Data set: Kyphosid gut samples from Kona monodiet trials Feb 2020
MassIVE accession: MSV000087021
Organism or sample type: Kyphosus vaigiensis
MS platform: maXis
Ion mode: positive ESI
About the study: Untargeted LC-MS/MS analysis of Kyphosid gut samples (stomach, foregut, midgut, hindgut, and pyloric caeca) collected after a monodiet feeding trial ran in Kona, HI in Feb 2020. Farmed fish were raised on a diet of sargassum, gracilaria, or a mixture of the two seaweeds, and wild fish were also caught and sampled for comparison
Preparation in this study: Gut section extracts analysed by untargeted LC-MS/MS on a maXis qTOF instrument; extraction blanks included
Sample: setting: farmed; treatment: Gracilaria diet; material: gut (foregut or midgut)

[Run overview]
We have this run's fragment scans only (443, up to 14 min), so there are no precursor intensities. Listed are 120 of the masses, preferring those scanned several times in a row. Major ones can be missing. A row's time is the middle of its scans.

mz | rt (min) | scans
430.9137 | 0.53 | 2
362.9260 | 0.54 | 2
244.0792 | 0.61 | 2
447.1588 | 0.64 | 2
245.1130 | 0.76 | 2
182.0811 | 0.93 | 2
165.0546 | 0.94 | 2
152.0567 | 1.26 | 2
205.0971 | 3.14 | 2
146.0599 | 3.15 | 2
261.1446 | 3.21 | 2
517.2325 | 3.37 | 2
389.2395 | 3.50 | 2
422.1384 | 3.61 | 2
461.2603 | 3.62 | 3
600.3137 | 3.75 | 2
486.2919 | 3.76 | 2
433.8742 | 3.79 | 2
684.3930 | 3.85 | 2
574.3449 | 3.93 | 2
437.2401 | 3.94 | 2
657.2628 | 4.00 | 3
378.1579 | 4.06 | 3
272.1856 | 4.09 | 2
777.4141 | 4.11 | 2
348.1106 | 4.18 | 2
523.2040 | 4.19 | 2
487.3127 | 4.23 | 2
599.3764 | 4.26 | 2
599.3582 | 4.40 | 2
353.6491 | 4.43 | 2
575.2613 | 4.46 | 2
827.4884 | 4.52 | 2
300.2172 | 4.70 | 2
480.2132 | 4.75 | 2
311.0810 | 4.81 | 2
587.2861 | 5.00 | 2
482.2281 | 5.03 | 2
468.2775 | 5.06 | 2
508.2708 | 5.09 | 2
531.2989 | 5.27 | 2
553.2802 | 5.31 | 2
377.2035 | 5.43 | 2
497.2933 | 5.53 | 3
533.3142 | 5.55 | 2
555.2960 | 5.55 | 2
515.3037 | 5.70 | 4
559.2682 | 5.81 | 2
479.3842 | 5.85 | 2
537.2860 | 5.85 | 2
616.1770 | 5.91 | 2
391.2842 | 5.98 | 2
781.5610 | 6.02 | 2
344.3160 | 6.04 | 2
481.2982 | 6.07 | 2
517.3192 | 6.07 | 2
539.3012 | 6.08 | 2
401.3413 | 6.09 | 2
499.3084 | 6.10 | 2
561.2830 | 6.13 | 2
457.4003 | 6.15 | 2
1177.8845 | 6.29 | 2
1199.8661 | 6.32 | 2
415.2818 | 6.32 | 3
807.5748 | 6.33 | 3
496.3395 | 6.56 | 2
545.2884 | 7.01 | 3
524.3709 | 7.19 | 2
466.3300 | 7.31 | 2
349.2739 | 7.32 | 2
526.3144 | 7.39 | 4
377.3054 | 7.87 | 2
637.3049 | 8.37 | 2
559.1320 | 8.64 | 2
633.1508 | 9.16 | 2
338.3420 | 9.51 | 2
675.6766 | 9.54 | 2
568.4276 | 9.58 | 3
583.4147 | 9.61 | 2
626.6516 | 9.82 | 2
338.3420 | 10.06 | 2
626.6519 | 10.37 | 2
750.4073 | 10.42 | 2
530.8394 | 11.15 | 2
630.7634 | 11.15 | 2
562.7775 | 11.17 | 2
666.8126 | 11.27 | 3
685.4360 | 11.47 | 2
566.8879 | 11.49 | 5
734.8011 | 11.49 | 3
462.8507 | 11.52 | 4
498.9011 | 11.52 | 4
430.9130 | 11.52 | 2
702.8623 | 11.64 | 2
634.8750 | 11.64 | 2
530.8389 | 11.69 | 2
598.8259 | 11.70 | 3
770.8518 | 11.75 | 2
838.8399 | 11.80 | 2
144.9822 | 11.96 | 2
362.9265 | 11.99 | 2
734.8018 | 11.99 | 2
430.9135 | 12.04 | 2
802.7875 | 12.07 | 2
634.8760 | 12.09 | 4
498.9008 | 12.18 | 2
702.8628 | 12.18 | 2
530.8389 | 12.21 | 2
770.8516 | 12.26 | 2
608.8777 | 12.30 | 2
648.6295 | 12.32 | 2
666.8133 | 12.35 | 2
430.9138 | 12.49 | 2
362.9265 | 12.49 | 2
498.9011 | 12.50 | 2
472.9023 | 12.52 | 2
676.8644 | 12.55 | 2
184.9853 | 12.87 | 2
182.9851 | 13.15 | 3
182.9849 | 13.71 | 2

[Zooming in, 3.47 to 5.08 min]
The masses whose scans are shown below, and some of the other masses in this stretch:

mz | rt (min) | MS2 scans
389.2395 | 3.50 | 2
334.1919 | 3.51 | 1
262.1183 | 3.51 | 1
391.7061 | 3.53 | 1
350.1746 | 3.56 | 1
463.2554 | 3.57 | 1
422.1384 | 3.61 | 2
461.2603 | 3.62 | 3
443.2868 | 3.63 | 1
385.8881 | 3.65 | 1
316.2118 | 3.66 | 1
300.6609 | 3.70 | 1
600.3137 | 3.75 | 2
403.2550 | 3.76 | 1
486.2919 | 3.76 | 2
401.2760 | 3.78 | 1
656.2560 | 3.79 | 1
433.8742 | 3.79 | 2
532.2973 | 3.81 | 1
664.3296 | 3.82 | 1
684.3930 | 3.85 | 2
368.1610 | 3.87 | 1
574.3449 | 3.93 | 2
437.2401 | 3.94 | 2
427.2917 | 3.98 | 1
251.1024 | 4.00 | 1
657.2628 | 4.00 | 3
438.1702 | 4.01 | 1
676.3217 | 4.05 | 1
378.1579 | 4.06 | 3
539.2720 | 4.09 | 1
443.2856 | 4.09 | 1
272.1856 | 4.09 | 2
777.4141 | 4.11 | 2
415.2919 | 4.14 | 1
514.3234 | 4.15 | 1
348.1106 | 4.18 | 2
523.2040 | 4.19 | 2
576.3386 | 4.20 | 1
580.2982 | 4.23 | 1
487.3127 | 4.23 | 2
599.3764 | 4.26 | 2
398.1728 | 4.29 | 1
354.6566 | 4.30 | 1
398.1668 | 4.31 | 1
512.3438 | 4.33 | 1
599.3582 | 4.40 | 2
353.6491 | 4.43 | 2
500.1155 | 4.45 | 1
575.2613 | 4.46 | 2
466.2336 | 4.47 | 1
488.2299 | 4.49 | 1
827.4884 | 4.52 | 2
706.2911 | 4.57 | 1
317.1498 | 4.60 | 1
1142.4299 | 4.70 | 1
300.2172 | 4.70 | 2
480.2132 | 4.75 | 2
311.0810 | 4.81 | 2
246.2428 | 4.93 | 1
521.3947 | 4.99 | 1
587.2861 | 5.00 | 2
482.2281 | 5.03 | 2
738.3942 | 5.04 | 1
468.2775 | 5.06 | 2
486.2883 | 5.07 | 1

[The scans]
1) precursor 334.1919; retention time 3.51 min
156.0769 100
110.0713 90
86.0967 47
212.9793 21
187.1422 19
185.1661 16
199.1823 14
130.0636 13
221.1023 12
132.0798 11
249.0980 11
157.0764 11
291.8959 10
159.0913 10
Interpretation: Fragments with one fitting formula: 159.0913 C10H11N2+, 157.0764 C10H9N2+, 156.0769 C6H10N3O2+, 110.0713 C5H8N3+, 86.0967 C5H12N+.

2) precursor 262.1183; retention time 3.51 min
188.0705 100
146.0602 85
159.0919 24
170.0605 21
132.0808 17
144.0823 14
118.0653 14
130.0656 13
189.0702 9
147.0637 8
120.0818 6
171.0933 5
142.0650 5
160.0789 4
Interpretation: [M+H]+ of C13H15N3O3; probably Glycyl-tryptophan, NCC(=O)NC(Cc1c[nH]c2ccccc12)C(=O)O or a near isomer. Confidence 0.71. Class: Carboxylic acids and derivatives.
Peak formulas, by exact mass: m/z 188.0705 C11H10NO2+ (loss of C2H6N2O); m/z 170.0605 C11H8NO+ (loss of C2H8N2O2); m/z 159.0919 C10H11N2+ (loss of C3H5NO3); m/z 146.0602 C9H8NO+ (loss of C4H8N2O2); m/z 142.0650 C10H8N+ (loss of C3H8N2O3); m/z 132.0808 C9H10N+ (loss of C4H6N2O3); m/z 130.0656 C9H8N+ (loss of C4H8N2O3); m/z 120.0818 C8H10N+ (loss of C5H6N2O3); m/z 118.0653 C8H8N+ (loss of C5H8N2O3)

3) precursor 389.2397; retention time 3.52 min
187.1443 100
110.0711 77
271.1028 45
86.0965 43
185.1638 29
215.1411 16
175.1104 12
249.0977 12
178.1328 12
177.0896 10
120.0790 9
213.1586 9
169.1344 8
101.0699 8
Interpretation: C17H33N4O6+; most likely C17H32N4O6 as [M+H]+. No structure assigned. A better scan would help confirm this. Confidence 0.92.
Peak formulas, by exact mass: m/z 187.1443 C9H19N2O2+; m/z 177.0896 C9H11N3O+•; m/z 175.1104 C10H13N3+•; m/z 169.1344 C9H17N2O+; m/z 110.0711 C5H8N3+; m/z 86.0965 C5H12N+

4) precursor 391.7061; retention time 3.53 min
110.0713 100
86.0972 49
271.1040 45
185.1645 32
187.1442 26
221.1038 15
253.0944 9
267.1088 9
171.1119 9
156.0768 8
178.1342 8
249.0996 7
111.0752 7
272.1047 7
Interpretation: Fragments with one fitting formula: 156.0768 C6H10N3O2+, 110.0713 C5H8N3+.

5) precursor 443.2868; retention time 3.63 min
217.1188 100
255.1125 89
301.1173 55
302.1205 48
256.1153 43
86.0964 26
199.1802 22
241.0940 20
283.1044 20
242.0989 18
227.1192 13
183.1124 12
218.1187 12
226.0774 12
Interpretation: Ion formula C21H39N4O6+; adduct and structure open. A better scan would help confirm this.

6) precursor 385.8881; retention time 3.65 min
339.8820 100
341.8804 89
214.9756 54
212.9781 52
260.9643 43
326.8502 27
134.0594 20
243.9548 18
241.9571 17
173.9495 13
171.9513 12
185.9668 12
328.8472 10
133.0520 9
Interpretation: Likely inorganic or metal-containing ion. Confidence 0.80.

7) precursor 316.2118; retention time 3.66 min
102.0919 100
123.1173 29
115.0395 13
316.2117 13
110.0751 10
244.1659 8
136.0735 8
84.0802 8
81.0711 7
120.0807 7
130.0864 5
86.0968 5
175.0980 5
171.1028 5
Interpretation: C16H30NO5+; most likely C16H29NO5 as [M+H]+. No structure assigned. Confidence 0.87.
Possible structures for C16H29NO5 [M+H]+ (probability): COC(=O)CCC(=O)OCCN1C(C)(C)CC(O)CC1(C)C 11%; CC1(C)CC(OC(=O)CCCC(=O)O)CC(C)(C)N1CCO (in silico) 3%; COC(=O)CCC(=O)OC1CC(C)(C)N(CCO)C(C)(C)C1 (in silico) 3%; none of these 83%
Peak formulas, by exact mass: m/z 316.2117 C16H30NO5+ (precursor); m/z 130.0864 C6H12NO2+ (loss of C10H18O3); m/z 123.1173 C9H15+ (loss of C7H15NO5); m/z 120.0807 C8H10N+; m/z 115.0395 C5H7O3+; m/z 102.0919 C5H12NO+; m/z 86.0968 C5H12N+; m/z 84.0802 C5H10N+

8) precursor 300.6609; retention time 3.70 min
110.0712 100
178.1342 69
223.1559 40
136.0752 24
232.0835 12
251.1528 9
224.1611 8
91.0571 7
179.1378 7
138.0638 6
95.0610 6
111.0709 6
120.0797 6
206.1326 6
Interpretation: Unknown.

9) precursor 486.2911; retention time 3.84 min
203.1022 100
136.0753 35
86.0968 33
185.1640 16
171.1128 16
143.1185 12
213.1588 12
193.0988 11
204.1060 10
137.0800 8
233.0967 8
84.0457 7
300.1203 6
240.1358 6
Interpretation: Fragments with one fitting formula: 171.1128 C8H15N2O2+, 136.0753 C8H10NO+, 86.0968 C5H12N+.

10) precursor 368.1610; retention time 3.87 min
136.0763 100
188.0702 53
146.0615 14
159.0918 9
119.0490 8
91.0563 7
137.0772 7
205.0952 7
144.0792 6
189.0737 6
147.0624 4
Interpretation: [M+H]+ of C20H21N3O4; probably YW dipeptide, NC(Cc1ccc(O)cc1)C(=O)NC(Cc1c[nH]c2ccccc12)C(=O)O or a near isomer. Confidence 0.74.
Peak formulas, by exact mass: m/z 188.0702 C11H10NO2+ (loss of C9H12N2O2); m/z 159.0918 C10H11N2+; m/z 136.0763 C8H10NO+; m/z 119.0490 C8H7O+

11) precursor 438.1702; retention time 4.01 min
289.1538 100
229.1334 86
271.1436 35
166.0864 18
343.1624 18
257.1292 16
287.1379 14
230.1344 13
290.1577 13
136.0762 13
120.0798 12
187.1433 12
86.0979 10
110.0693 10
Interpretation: Fragments with one fitting formula: 166.0864 C9H12NO2+, 136.0762 C8H10NO+.

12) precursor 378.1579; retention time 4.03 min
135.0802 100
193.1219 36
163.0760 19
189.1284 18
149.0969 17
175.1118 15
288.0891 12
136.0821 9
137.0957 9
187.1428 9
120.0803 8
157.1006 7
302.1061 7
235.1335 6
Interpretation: Fragments with one fitting formula: 137.0957 C9H13O+, 135.0802 C9H11O+, 120.0803 C8H10N+. Candidate ion formulas, none certain: C19H25ClN3O3+, score 0.43.

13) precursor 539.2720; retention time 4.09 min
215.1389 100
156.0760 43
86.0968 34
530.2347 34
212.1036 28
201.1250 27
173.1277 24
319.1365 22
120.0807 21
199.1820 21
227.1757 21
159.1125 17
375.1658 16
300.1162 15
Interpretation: Fragments with one fitting formula: 159.1125 C7H15N2O2+, 120.0807 C8H10N+, 86.0968 C5H12N+.

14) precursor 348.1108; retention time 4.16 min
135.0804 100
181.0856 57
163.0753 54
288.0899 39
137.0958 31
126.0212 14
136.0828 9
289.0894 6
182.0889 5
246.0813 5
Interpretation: Ion formula probably C14H22NO7S+. Confidence 0.70.
Peak formulas, by exact mass: m/z 288.0899 C12H18NO5S+ (loss of C2H4O2); m/z 181.0856 C10H13O3+ (loss of C4H9NO4S); m/z 163.0753 C10H11O2+ (loss of C4H11NO5S); m/z 137.0958 C9H13O+; m/z 135.0804 C9H11O+; m/z 126.0212 C2H8NO3S+

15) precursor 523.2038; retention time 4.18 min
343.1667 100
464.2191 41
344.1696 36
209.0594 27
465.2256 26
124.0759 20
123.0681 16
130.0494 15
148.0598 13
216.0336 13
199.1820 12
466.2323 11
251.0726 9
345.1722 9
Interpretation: Fragments with one fitting formula: 124.0759 C7H10NO+.

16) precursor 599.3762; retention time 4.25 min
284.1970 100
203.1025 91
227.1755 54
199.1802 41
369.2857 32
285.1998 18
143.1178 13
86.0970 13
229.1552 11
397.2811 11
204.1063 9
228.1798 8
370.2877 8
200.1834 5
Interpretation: C28H51N6O8+; most likely C28H50N6O8 as [M+H]+. No structure assigned. Confidence 0.84.
Peak formulas, by exact mass: m/z 397.2811 C20H37N4O4+; m/z 369.2857 C19H37N4O3+; m/z 284.1970 C14H26N3O3+; m/z 229.1552 C11H21N2O3+; m/z 227.1755 C12H23N2O2+; m/z 203.1025 C8H15N2O4+; m/z 199.1802 C11H23N2O+; m/z 143.1178 C7H15N2O+; m/z 86.0970 C5H12N+

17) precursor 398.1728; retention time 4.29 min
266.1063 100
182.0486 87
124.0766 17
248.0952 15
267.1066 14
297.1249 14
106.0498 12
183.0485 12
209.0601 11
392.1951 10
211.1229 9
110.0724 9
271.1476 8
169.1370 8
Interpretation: Fragments with one fitting formula: 106.0498 C3H8NO3+.

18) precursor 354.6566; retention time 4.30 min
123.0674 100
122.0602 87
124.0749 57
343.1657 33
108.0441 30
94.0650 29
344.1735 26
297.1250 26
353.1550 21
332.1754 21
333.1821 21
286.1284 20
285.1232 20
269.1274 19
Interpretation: Fragments with one fitting formula: 122.0602 C7H8NO+, 108.0441 C6H6NO+, 94.0650 C6H8N+.

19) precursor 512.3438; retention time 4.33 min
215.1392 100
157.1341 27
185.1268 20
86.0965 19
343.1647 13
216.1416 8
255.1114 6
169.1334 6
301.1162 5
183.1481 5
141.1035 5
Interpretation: C25H46N5O6+; most likely C25H45N5O6 as [M+H]+. No structure assigned. A better scan would help confirm this. Confidence 0.70.
Peak formulas, by exact mass: m/z 215.1392 C10H19N2O3+; m/z 169.1334 C9H17N2O+; m/z 157.1341 C8H17N2O+; m/z 86.0965 C5H12N+

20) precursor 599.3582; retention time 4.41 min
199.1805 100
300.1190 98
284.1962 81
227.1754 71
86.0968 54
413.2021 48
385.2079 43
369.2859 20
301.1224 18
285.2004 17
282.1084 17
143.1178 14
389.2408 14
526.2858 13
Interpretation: Fragments with one fitting formula: 143.1178 C7H15N2O+, 86.0968 C5H12N+.

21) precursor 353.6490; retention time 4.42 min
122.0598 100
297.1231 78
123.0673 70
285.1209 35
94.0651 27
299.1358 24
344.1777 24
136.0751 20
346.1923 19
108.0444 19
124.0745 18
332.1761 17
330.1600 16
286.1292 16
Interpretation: Fragments with one fitting formula: 122.0598 C7H8NO+, 108.0444 C6H6NO+, 94.0651 C6H8N+.

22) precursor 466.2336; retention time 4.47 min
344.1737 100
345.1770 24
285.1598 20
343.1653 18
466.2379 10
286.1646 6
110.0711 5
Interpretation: Ion formula probably C26H32N3O5+. May be an in-source fragment. Confidence 0.76.
Peak formulas, by exact mass: m/z 466.2379 C26H32N3O5+ (precursor); m/z 344.1737 C19H24N2O4+•; m/z 343.1653 C19H23N2O4+ (loss of C7H9NO); m/z 285.1598 C17H21N2O2+ (loss of C9H11NO3); m/z 110.0711 C5H8N3+

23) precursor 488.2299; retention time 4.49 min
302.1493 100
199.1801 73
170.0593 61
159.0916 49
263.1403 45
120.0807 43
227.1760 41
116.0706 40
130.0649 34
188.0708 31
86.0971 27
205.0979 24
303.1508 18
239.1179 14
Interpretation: [M+H]+ of C27H29N5O4; probably NC(Cc1c[nH]c2ccccc12)C(=O)N1CCCC1C(=O)NC(Cc1c[nH]c2ccccc12)C(=O)O or a near isomer. Confidence 0.73.
Peak formulas, by exact mass: m/z 302.1493 C16H20N3O3+ (loss of C11H10N2O); m/z 239.1179 C15H15N2O+; m/z 205.0979 C11H13N2O2+; m/z 188.0708 C11H10NO2+; m/z 170.0593 C11H8NO+; m/z 159.0916 C10H11N2+; m/z 130.0649 C9H8N+; m/z 120.0807 C8H10N+; m/z 116.0706 C5H10NO2+; m/z 86.0971 C5H12N+

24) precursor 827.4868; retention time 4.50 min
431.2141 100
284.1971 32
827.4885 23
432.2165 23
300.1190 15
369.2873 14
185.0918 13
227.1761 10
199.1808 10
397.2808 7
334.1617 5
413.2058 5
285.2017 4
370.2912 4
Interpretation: Ion formula probably C38H67N8O12+. Confidence 0.69.
Peak formulas, by exact mass: m/z 827.4885 C38H67N8O12+ (precursor); m/z 300.1190 C12H18N3O6+; m/z 284.1971 C14H26N3O3+; m/z 227.1761 C12H23N2O2+; m/z 199.1808 C11H23N2O+; m/z 185.0918 C8H13N2O3+

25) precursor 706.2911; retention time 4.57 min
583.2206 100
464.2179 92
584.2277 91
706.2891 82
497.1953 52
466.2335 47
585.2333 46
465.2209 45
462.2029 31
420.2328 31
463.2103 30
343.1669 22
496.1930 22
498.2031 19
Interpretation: Ion formula probably C36H44N5O8S+. Confidence 0.55.
Possible structures for C36H43N5O8S [M+H]+ (probability): C=CC1=C(C)C(Cc2[nH]c(C=c3[nH]c(=CC4=NC(=O)C(C)=C4C(C)SCC(N)C(=O)O)c(C)c3CCC(=O)O)c(CCC(=O)O)c2C)NC1=O 12%; C=CC1=C(C)C(CC2=NC(=Cc3[nH]c(CC4NC(=O)C(C)=C4C=CSCC(N)C(=O)O)c(C)c3CCC(=O)O)C(CCC(=O)O)=C2C)NC1=O (in silico) 3%; none of these 85%

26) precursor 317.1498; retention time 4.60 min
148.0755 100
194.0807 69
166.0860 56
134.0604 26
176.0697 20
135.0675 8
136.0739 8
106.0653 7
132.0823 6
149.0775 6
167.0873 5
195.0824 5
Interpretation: C17H21N2O4+; most likely C17H20N2O4 as [M+H]+. No structure assigned. Confidence 0.86.
Possible structures for C17H20N2O4 [M+H]+ (probability): Cc1c(C=O)[nH]c(Cc2[nH]c(C=O)c(C)c2CCC(=O)O)c1C (in silico) 13%; Cc1c(C=O)[nH]c(Cc2[nH]c(C=O)c(CCC(=O)O)c2C)c1C (in silico) 3%; none of these 84%
Peak formulas, by exact mass: m/z 194.0807 C10H12NO3+ (loss of C7H9NO); m/z 176.0697 C10H10NO2+ (loss of C7H11NO2); m/z 166.0860 C9H12NO2+ (loss of C8H9NO2); m/z 148.0755 C9H10NO+ (loss of C8H11NO3); m/z 134.0604 C8H8NO+ (loss of C9H13NO3); m/z 106.0653 C7H8N+

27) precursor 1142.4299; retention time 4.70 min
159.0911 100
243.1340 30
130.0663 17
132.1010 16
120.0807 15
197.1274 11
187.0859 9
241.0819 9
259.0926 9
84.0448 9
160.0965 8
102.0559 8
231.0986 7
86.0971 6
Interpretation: Fragments with one fitting formula: 120.0807 C8H10N+, 84.0448 C4H6NO+.

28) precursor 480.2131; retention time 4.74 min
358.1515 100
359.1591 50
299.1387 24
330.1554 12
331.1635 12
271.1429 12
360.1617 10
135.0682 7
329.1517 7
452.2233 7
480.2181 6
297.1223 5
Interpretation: C26H30N3O6+; most likely C26H29N3O6 as [M+H]+. No structure assigned. Confidence 0.82. Class: Tetrapyrroles and derivatives.
Peak formulas, by exact mass: m/z 480.2181 C26H30N3O6+ (precursor); m/z 359.1591 C19H23N2O5+ (loss of C7H7NO); m/z 358.1515 C19H22N2O5+•; m/z 299.1387 C17H19N2O3+ (loss of C9H11NO3)

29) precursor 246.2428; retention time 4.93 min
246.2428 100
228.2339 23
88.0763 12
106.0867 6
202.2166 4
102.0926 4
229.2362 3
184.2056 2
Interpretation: Ion formula C14H32NO2+; adduct and structure open.

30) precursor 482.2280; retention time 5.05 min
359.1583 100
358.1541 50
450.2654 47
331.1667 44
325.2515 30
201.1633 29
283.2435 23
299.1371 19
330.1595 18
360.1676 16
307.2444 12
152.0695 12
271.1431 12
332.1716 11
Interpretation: Not annotated.

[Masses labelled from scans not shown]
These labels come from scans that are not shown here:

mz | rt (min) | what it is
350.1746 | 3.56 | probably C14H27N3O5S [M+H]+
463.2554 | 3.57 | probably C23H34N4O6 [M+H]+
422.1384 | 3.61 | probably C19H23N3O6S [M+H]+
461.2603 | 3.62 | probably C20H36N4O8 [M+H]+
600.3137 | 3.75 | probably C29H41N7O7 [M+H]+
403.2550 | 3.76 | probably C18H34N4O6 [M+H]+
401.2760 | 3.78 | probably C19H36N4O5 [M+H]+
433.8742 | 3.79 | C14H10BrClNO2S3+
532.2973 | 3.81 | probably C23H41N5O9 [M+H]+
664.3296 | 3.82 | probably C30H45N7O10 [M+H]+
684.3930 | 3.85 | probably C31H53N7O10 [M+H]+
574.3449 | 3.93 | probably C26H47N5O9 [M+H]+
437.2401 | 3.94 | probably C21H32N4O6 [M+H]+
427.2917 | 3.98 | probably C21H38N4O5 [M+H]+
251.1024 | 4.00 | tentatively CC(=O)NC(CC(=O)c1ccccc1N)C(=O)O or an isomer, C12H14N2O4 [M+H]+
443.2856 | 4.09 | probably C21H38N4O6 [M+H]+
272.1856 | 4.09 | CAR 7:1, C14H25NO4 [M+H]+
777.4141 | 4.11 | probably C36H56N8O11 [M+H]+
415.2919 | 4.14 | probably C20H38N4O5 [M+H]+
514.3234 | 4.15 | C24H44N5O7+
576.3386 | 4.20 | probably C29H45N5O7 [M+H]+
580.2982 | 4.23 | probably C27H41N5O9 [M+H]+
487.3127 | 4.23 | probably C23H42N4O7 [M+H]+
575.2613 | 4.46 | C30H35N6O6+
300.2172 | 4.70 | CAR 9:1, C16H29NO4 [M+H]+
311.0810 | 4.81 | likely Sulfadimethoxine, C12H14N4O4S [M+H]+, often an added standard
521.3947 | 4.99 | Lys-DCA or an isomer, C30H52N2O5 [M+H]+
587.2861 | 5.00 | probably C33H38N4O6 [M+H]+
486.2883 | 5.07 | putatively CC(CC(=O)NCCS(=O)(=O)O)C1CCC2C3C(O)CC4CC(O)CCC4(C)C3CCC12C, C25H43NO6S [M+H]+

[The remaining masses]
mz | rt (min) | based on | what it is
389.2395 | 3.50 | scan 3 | probably C17H32N4O6 [M+H]+
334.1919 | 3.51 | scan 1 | unassigned
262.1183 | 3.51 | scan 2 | likely Glycyl-tryptophan or an isomer, C13H15N3O3 [M+H]+
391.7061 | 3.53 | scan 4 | unassigned
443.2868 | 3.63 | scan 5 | probably C21H39N4O6+
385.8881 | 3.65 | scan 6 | probably an inorganic or metal-containing ion
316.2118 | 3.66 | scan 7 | probably C16H29NO5 [M+H]+
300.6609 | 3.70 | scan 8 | unassigned
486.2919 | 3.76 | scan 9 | unassigned
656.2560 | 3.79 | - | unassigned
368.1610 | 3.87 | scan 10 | likely YW dipeptide or an isomer, C20H21N3O4 [M+H]+
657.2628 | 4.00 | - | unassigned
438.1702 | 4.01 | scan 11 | unassigned
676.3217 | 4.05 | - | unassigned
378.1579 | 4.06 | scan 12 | unassigned
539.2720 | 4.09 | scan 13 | unassigned
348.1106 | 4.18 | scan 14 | tentatively C14H22NO7S+
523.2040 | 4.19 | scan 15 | unassigned
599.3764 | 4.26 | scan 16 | probably C28H50N6O8 [M+H]+
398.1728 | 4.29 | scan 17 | unassigned
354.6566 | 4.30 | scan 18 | unassigned
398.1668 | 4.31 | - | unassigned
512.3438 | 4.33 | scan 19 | probably C25H45N5O6 [M+H]+
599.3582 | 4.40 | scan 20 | unassigned
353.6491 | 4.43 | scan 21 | unassigned
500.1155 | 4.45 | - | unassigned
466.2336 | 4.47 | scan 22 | tentatively C26H32N3O5+
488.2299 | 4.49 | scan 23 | likely NC(Cc1c[nH]c2ccccc12)C(=O)N1CCCC1C(=O)NC(Cc1c[nH]c2ccccc12)C(=O)O or an isomer, C27H29N5O4 [M+H]+
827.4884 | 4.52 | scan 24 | tentatively C38H67N8O12+
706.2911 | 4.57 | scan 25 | tentatively C36H44N5O8S+
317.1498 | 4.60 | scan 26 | probably C17H20N2O4 [M+H]+
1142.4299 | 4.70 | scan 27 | unassigned
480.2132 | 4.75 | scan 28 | probably C26H29N3O6 [M+H]+
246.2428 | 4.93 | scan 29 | probably C14H32NO2+
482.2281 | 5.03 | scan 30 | unassigned
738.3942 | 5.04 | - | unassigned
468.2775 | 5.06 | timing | probably [M+H-H2O]+ of the molecule that gives 486.2883 (C25H43NO6S)

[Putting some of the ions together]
- At 5.07 min, 2 masses probably come from one molecule, putatively CC(CC(=O)NCCS(=O)(=O)O)C1CCC2C3C(O)CC4CC(O)CCC4(C)C3CCC12C (C25H43NO6S): 486.2883 [M+H]+ and 468.2775 [M+H-H2O]+.